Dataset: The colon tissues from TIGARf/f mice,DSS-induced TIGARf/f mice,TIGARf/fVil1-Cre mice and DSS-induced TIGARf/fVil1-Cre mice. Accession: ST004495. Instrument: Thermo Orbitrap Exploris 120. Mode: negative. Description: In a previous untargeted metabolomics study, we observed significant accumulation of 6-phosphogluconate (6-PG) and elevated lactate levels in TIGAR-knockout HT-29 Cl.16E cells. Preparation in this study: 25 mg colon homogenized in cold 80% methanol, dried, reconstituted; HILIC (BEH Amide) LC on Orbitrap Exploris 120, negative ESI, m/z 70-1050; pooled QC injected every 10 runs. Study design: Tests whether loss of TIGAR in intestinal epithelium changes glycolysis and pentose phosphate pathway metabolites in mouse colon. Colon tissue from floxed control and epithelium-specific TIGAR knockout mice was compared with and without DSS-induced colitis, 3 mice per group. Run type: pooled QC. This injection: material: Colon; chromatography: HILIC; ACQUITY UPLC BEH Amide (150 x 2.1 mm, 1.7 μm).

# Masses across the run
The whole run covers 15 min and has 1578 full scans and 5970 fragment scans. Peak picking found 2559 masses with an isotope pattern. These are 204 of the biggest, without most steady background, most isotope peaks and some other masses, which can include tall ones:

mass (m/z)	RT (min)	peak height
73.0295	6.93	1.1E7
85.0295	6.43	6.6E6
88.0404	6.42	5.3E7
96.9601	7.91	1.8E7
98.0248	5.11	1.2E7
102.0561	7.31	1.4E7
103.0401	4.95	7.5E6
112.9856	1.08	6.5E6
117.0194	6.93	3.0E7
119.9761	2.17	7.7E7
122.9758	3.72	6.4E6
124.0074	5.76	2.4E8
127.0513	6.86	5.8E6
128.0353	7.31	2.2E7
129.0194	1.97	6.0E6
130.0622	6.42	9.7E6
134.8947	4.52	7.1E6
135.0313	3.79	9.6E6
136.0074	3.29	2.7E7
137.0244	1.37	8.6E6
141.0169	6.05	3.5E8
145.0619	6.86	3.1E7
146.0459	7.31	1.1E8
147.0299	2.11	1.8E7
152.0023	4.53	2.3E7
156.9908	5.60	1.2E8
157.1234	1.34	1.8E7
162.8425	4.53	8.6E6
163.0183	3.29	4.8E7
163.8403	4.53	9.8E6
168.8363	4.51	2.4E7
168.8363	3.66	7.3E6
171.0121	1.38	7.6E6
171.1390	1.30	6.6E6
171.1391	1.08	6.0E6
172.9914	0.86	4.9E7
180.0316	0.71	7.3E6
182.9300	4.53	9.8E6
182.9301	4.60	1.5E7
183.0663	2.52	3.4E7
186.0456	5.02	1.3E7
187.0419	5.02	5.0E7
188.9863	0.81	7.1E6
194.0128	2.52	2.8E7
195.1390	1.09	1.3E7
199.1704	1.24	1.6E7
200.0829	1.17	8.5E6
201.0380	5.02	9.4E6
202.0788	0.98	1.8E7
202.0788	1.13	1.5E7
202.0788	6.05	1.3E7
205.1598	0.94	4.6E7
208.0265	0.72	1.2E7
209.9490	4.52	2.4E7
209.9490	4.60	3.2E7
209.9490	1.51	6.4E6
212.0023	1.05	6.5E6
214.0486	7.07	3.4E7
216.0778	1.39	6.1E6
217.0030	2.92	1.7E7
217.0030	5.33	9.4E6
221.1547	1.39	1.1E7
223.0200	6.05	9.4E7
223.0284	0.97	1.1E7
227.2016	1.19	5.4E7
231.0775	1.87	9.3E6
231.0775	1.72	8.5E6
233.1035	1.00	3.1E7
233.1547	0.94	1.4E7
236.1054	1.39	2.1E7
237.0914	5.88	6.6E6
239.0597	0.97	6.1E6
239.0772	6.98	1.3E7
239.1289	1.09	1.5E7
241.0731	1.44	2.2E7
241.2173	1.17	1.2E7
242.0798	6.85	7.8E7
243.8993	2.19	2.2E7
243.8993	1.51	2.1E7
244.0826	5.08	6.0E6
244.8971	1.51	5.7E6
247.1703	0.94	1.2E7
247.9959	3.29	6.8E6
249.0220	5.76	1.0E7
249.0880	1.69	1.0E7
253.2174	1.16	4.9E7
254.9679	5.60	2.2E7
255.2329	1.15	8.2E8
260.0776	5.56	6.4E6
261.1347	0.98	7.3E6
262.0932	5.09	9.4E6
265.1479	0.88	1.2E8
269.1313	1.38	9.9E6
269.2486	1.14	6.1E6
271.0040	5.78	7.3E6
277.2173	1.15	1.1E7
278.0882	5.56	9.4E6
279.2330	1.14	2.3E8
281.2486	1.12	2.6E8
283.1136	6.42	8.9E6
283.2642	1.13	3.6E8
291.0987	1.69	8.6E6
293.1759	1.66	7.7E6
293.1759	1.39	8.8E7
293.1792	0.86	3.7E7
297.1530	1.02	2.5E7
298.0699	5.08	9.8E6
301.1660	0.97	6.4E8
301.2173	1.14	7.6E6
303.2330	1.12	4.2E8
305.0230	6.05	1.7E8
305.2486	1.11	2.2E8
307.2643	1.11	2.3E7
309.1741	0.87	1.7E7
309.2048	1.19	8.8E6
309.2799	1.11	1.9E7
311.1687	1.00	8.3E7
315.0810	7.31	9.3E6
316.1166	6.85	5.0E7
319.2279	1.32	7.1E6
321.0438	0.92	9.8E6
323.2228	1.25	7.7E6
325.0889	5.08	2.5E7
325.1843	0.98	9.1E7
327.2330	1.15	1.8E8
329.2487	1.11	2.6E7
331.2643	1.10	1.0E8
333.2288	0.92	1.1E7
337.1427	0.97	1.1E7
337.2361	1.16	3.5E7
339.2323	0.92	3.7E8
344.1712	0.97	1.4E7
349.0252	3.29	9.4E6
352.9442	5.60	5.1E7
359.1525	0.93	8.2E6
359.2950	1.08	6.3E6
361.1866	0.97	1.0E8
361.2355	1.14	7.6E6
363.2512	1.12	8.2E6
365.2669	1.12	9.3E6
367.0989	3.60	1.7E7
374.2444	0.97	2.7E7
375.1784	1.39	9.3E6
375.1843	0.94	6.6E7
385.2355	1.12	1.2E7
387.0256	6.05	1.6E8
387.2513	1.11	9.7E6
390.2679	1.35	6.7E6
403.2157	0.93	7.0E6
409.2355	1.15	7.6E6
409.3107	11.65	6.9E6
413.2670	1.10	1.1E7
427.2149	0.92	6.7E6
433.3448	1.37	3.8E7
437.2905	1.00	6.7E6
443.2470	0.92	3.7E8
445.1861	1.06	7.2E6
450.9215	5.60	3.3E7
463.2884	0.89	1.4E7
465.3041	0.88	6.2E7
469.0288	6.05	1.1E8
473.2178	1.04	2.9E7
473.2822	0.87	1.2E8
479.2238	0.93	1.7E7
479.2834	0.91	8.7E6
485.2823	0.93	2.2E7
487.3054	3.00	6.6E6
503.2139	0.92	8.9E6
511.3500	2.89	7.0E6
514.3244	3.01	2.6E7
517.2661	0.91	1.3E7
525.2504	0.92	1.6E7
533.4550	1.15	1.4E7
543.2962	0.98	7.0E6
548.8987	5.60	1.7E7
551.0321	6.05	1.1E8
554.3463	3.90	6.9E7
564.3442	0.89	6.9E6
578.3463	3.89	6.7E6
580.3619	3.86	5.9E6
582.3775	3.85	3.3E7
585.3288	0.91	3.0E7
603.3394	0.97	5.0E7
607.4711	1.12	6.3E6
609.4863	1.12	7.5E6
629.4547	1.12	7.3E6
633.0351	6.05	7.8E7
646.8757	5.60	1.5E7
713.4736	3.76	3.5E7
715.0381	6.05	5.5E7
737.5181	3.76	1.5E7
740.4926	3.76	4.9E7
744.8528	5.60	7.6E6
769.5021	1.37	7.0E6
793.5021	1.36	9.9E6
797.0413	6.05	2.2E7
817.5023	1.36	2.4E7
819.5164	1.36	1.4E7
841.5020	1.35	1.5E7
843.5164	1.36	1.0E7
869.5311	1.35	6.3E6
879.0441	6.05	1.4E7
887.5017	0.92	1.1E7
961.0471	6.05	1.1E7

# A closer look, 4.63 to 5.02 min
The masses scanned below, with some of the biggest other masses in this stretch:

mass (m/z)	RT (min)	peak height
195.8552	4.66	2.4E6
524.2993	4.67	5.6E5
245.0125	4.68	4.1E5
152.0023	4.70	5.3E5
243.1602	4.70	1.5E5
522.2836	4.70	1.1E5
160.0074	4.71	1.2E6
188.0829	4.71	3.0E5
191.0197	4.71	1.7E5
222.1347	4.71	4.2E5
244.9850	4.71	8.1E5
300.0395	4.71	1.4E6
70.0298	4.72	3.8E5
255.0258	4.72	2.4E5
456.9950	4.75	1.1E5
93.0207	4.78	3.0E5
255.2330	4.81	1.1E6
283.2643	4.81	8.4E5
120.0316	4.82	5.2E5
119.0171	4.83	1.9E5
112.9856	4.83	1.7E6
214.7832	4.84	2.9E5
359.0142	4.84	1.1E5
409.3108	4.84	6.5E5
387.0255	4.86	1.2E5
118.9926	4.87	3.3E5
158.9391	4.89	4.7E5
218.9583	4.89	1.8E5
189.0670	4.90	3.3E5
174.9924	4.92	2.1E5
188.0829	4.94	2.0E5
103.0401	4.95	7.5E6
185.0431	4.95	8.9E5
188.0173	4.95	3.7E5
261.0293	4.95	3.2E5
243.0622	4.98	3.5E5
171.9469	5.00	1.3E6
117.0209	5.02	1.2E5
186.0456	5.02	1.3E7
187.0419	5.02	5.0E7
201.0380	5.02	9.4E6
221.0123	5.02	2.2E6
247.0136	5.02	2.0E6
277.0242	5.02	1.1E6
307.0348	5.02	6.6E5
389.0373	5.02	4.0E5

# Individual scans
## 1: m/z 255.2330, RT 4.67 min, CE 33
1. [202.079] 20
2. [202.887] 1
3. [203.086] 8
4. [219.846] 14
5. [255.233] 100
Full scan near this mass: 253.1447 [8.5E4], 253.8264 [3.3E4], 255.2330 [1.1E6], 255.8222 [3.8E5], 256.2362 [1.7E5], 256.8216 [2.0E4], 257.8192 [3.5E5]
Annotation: C16H31O2-; most likely C16H32O2 as [M-H]-. No structure assigned.

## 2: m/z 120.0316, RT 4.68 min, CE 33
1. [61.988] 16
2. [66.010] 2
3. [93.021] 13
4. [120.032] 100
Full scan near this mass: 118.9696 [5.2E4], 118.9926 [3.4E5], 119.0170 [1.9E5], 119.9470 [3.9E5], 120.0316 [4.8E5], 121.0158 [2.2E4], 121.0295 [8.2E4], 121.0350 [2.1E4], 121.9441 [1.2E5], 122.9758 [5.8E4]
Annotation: Ion formula C4H2N5-; adduct and structure open.

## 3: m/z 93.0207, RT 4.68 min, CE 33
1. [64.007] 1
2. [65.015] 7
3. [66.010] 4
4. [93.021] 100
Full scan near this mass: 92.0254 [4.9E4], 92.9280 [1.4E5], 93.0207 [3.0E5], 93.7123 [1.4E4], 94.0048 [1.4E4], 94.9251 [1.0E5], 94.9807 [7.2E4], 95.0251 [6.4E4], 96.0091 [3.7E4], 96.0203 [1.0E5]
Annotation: C3HN4-; most likely C3H2N4 as [M-H]-. No structure assigned.

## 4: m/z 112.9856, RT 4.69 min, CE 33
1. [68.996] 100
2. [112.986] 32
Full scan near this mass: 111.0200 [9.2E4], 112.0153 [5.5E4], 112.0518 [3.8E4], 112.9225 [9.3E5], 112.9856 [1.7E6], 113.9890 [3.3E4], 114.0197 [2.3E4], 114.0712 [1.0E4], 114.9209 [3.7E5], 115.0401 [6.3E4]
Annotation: Likely Trifluoroacetic acid, O=C(O)C(F)(F)F (C2HF3O2, [M-H]-). Confidence 0.77. Class: Carboxylic acids and derivatives. This scan alone may not settle the call.
Candidates for C2HF3O2 [M-H]-, with the chance of each: Trifluoroacetic acid, O=C(O)C(F)(F)F 0.77 | other 0.23
Assigned peaks: 68.996 CF3- (CO2 lost) | 112.986 C2F3O2- precursor

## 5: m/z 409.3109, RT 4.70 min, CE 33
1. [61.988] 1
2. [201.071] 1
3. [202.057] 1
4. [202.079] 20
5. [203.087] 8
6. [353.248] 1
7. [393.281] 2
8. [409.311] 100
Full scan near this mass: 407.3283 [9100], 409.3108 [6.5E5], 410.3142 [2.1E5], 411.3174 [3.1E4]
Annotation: C28H41O2-; most likely C28H42O2 as [M-H]-. No structure assigned.

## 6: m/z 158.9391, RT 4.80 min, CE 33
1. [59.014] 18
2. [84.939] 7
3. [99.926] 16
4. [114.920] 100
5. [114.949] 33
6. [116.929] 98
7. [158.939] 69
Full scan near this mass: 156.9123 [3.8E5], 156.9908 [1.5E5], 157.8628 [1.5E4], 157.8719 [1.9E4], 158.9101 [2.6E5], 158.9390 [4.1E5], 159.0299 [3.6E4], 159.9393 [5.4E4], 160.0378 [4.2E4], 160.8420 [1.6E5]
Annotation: Reads as inorganic or metal-containing ion. Confidence 0.80.

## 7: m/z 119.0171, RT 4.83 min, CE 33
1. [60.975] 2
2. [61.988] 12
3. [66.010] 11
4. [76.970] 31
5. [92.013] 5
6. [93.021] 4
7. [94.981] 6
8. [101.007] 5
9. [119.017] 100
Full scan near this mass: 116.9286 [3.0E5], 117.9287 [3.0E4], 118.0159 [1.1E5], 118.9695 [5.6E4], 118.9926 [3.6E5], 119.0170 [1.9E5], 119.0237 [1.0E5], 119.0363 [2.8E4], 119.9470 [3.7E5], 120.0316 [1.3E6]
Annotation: Mass differences fit C3H6 to 76.970. No formula scored well. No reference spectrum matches. The spectrum may be mixed.

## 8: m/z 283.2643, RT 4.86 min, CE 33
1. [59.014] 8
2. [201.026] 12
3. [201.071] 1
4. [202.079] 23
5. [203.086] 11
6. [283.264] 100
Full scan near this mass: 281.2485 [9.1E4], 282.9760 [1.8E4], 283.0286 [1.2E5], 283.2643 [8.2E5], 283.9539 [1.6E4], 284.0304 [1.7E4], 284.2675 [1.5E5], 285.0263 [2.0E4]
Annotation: C18H35O2-; most likely C18H36O2 as [M-H]-. No structure assigned.

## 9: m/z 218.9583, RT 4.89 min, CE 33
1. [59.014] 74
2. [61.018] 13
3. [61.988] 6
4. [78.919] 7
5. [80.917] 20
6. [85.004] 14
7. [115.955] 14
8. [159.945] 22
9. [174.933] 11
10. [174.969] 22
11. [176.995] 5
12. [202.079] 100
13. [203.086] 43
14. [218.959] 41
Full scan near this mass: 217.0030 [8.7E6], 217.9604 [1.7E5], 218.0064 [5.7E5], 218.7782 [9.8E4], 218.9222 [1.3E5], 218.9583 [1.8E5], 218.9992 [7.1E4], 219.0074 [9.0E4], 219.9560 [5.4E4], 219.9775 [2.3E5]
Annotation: No formula scored well. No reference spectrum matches. The spectrum may be mixed.

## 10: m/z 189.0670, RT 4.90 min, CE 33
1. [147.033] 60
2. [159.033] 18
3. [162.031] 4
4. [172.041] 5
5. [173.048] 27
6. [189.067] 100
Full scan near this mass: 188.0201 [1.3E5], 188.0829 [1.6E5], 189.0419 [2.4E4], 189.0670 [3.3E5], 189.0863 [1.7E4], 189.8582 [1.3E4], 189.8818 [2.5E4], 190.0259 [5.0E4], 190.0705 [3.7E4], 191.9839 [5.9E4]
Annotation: C10H9N2O2-; most likely C10H10N2O2 as [M-H]-. No structure assigned. Confidence 0.97.
Assigned peaks: 147.033 C8H5NO2-• | 159.033 C9H5NO2-• | 172.041 C10H6NO2- (NH3 lost) | 173.048 C10H7NO2-• | 189.067 C10H9N2O2- precursor

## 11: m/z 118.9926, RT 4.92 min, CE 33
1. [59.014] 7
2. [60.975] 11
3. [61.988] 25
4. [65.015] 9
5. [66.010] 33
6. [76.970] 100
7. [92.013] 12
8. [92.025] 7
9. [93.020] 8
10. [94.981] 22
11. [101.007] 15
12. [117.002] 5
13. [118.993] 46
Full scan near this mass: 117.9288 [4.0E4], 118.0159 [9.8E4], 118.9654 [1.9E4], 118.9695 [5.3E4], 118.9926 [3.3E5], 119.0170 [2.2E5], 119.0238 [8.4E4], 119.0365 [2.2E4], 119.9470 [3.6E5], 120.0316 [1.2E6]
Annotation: Small ions: 59.014 C2H3O2-. No formula scored well. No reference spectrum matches. The spectrum may be mixed.

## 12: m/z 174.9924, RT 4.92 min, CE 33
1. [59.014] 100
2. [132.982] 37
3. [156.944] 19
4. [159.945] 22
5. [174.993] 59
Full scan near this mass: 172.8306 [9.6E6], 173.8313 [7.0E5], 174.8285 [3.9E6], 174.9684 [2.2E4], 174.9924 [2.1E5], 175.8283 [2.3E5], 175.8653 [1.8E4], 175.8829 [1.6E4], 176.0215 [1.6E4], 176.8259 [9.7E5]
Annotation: Reads as inorganic or metal-containing ion. Confidence 0.65. The spectrum may be mixed.

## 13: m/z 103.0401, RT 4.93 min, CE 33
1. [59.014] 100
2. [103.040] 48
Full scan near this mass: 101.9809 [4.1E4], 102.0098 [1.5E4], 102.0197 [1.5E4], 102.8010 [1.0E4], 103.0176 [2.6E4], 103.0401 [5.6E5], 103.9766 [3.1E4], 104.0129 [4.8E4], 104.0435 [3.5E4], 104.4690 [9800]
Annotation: Ion formula C4H7O3-; adduct and structure open. This scan alone may not settle the call. Confidence 0.97.
Assigned peaks: 59.014 C2H3O2- (C2H4O lost) | 103.040 C4H7O3- precursor

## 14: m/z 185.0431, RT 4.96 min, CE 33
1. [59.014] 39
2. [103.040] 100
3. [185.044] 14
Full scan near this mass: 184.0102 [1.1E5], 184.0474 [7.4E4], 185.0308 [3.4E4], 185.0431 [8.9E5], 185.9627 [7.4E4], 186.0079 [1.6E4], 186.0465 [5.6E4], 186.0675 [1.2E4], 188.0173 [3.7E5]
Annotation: Small ions: 103.040 C4H7O3-, 59.014 C2H3O2-. No formula scored well. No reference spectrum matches.

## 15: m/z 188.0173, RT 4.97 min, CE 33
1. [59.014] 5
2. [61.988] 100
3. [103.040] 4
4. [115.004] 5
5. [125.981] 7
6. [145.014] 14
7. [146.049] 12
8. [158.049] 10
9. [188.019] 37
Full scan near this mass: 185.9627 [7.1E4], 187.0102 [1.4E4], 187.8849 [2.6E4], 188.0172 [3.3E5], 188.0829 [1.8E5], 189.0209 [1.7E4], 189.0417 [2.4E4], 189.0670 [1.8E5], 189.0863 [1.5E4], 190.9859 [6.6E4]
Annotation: Reads as inorganic or metal-containing ion. Confidence 0.80.

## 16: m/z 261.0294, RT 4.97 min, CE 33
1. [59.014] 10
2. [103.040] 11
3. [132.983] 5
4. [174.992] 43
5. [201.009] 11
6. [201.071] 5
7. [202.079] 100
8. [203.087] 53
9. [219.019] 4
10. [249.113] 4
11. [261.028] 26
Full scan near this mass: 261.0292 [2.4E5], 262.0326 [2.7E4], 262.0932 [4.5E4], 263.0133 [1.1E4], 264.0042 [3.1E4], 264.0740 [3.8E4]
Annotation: Mass differences fit C2H4O2 to 201.009. Small ions: 103.040 C4H7O3-, 59.014 C2H3O2-. No formula scored well. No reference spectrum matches.

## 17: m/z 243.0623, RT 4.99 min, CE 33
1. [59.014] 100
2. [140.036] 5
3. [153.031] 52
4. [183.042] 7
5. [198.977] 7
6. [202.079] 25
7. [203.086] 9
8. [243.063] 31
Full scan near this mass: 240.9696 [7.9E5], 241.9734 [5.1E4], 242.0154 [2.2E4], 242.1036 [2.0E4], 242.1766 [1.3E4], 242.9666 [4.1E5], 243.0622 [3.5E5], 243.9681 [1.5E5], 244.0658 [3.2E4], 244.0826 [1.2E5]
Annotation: [M-H]- of C9H12N2O6; best candidate, uncertain: Pseudouridine, O=c1[nH]cc(C2OC(CO)C(O)C2O)c(=O)[nH]1. Confidence 0.70. The spectrum may be mixed.
Candidates for C9H12N2O6 [M-H]-, with the chance of each: Pseudouridine, O=c1[nH]cc(C2OC(CO)C(O)C2O)c(=O)[nH]1 0.70 | O=c1cc(C2OC(CO)C(O)C2O)[nH]c(=O)[nH]1 0.04 | other 0.26
Assigned peaks: 59.014 C2H3O2- (C7H8N2O4 lost) | 140.036 C6H6NO3- (C3H5NO3 lost) | 153.031 C6H5N2O3- (C3H6O3 lost) | 183.042 C7H7N2O4- (C2H4O2 lost) | 243.063 C9H11N2O6- precursor

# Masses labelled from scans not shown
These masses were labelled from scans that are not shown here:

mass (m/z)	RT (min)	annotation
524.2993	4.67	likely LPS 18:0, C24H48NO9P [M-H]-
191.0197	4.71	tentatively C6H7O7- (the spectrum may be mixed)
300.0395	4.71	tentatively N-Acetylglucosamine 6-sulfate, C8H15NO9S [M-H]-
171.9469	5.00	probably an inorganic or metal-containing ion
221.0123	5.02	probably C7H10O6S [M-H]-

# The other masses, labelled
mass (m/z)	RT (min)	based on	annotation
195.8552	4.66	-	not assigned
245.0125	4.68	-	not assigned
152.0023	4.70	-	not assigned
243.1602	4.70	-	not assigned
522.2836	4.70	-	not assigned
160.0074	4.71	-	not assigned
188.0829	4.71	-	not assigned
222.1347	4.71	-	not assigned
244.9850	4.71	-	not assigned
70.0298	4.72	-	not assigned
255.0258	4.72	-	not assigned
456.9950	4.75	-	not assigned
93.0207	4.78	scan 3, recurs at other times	probably C3H2N4 [M-H]- (perhaps background, or a peak's tail)
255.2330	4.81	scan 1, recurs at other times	probably C16H32O2 [M-H]- (perhaps background, or a peak's tail)
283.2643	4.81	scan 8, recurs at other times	probably C18H36O2 [M-H]- (perhaps background, or a peak's tail)
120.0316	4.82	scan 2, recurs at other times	probably C4H2N5- (perhaps background, or a peak's tail)
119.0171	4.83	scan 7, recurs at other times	not assigned (perhaps background, or a peak's tail)
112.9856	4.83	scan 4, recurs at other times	likely Trifluoroacetic acid, C2HF3O2 [M-H]-, usually a lab contaminant (perhaps background, or a peak's tail)
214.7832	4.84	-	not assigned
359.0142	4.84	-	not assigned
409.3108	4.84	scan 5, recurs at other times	probably C28H42O2 [M-H]- (perhaps background, or a peak's tail)
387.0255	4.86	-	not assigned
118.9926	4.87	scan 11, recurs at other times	not assigned (perhaps background, or a peak's tail)
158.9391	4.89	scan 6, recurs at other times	probably an inorganic or metal-containing ion (perhaps background, or a peak's tail)
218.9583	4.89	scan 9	not assigned
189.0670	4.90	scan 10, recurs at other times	probably C10H10N2O2 [M-H]- (perhaps background, or a peak's tail)
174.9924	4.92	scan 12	probably an inorganic or metal-containing ion
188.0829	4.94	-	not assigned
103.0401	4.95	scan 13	probably C4H7O3-
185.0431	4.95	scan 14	not assigned
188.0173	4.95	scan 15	probably an inorganic or metal-containing ion
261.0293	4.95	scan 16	not assigned
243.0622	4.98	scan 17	tentatively Pseudouridine, C9H12N2O6 [M-H]- (the spectrum may be mixed)
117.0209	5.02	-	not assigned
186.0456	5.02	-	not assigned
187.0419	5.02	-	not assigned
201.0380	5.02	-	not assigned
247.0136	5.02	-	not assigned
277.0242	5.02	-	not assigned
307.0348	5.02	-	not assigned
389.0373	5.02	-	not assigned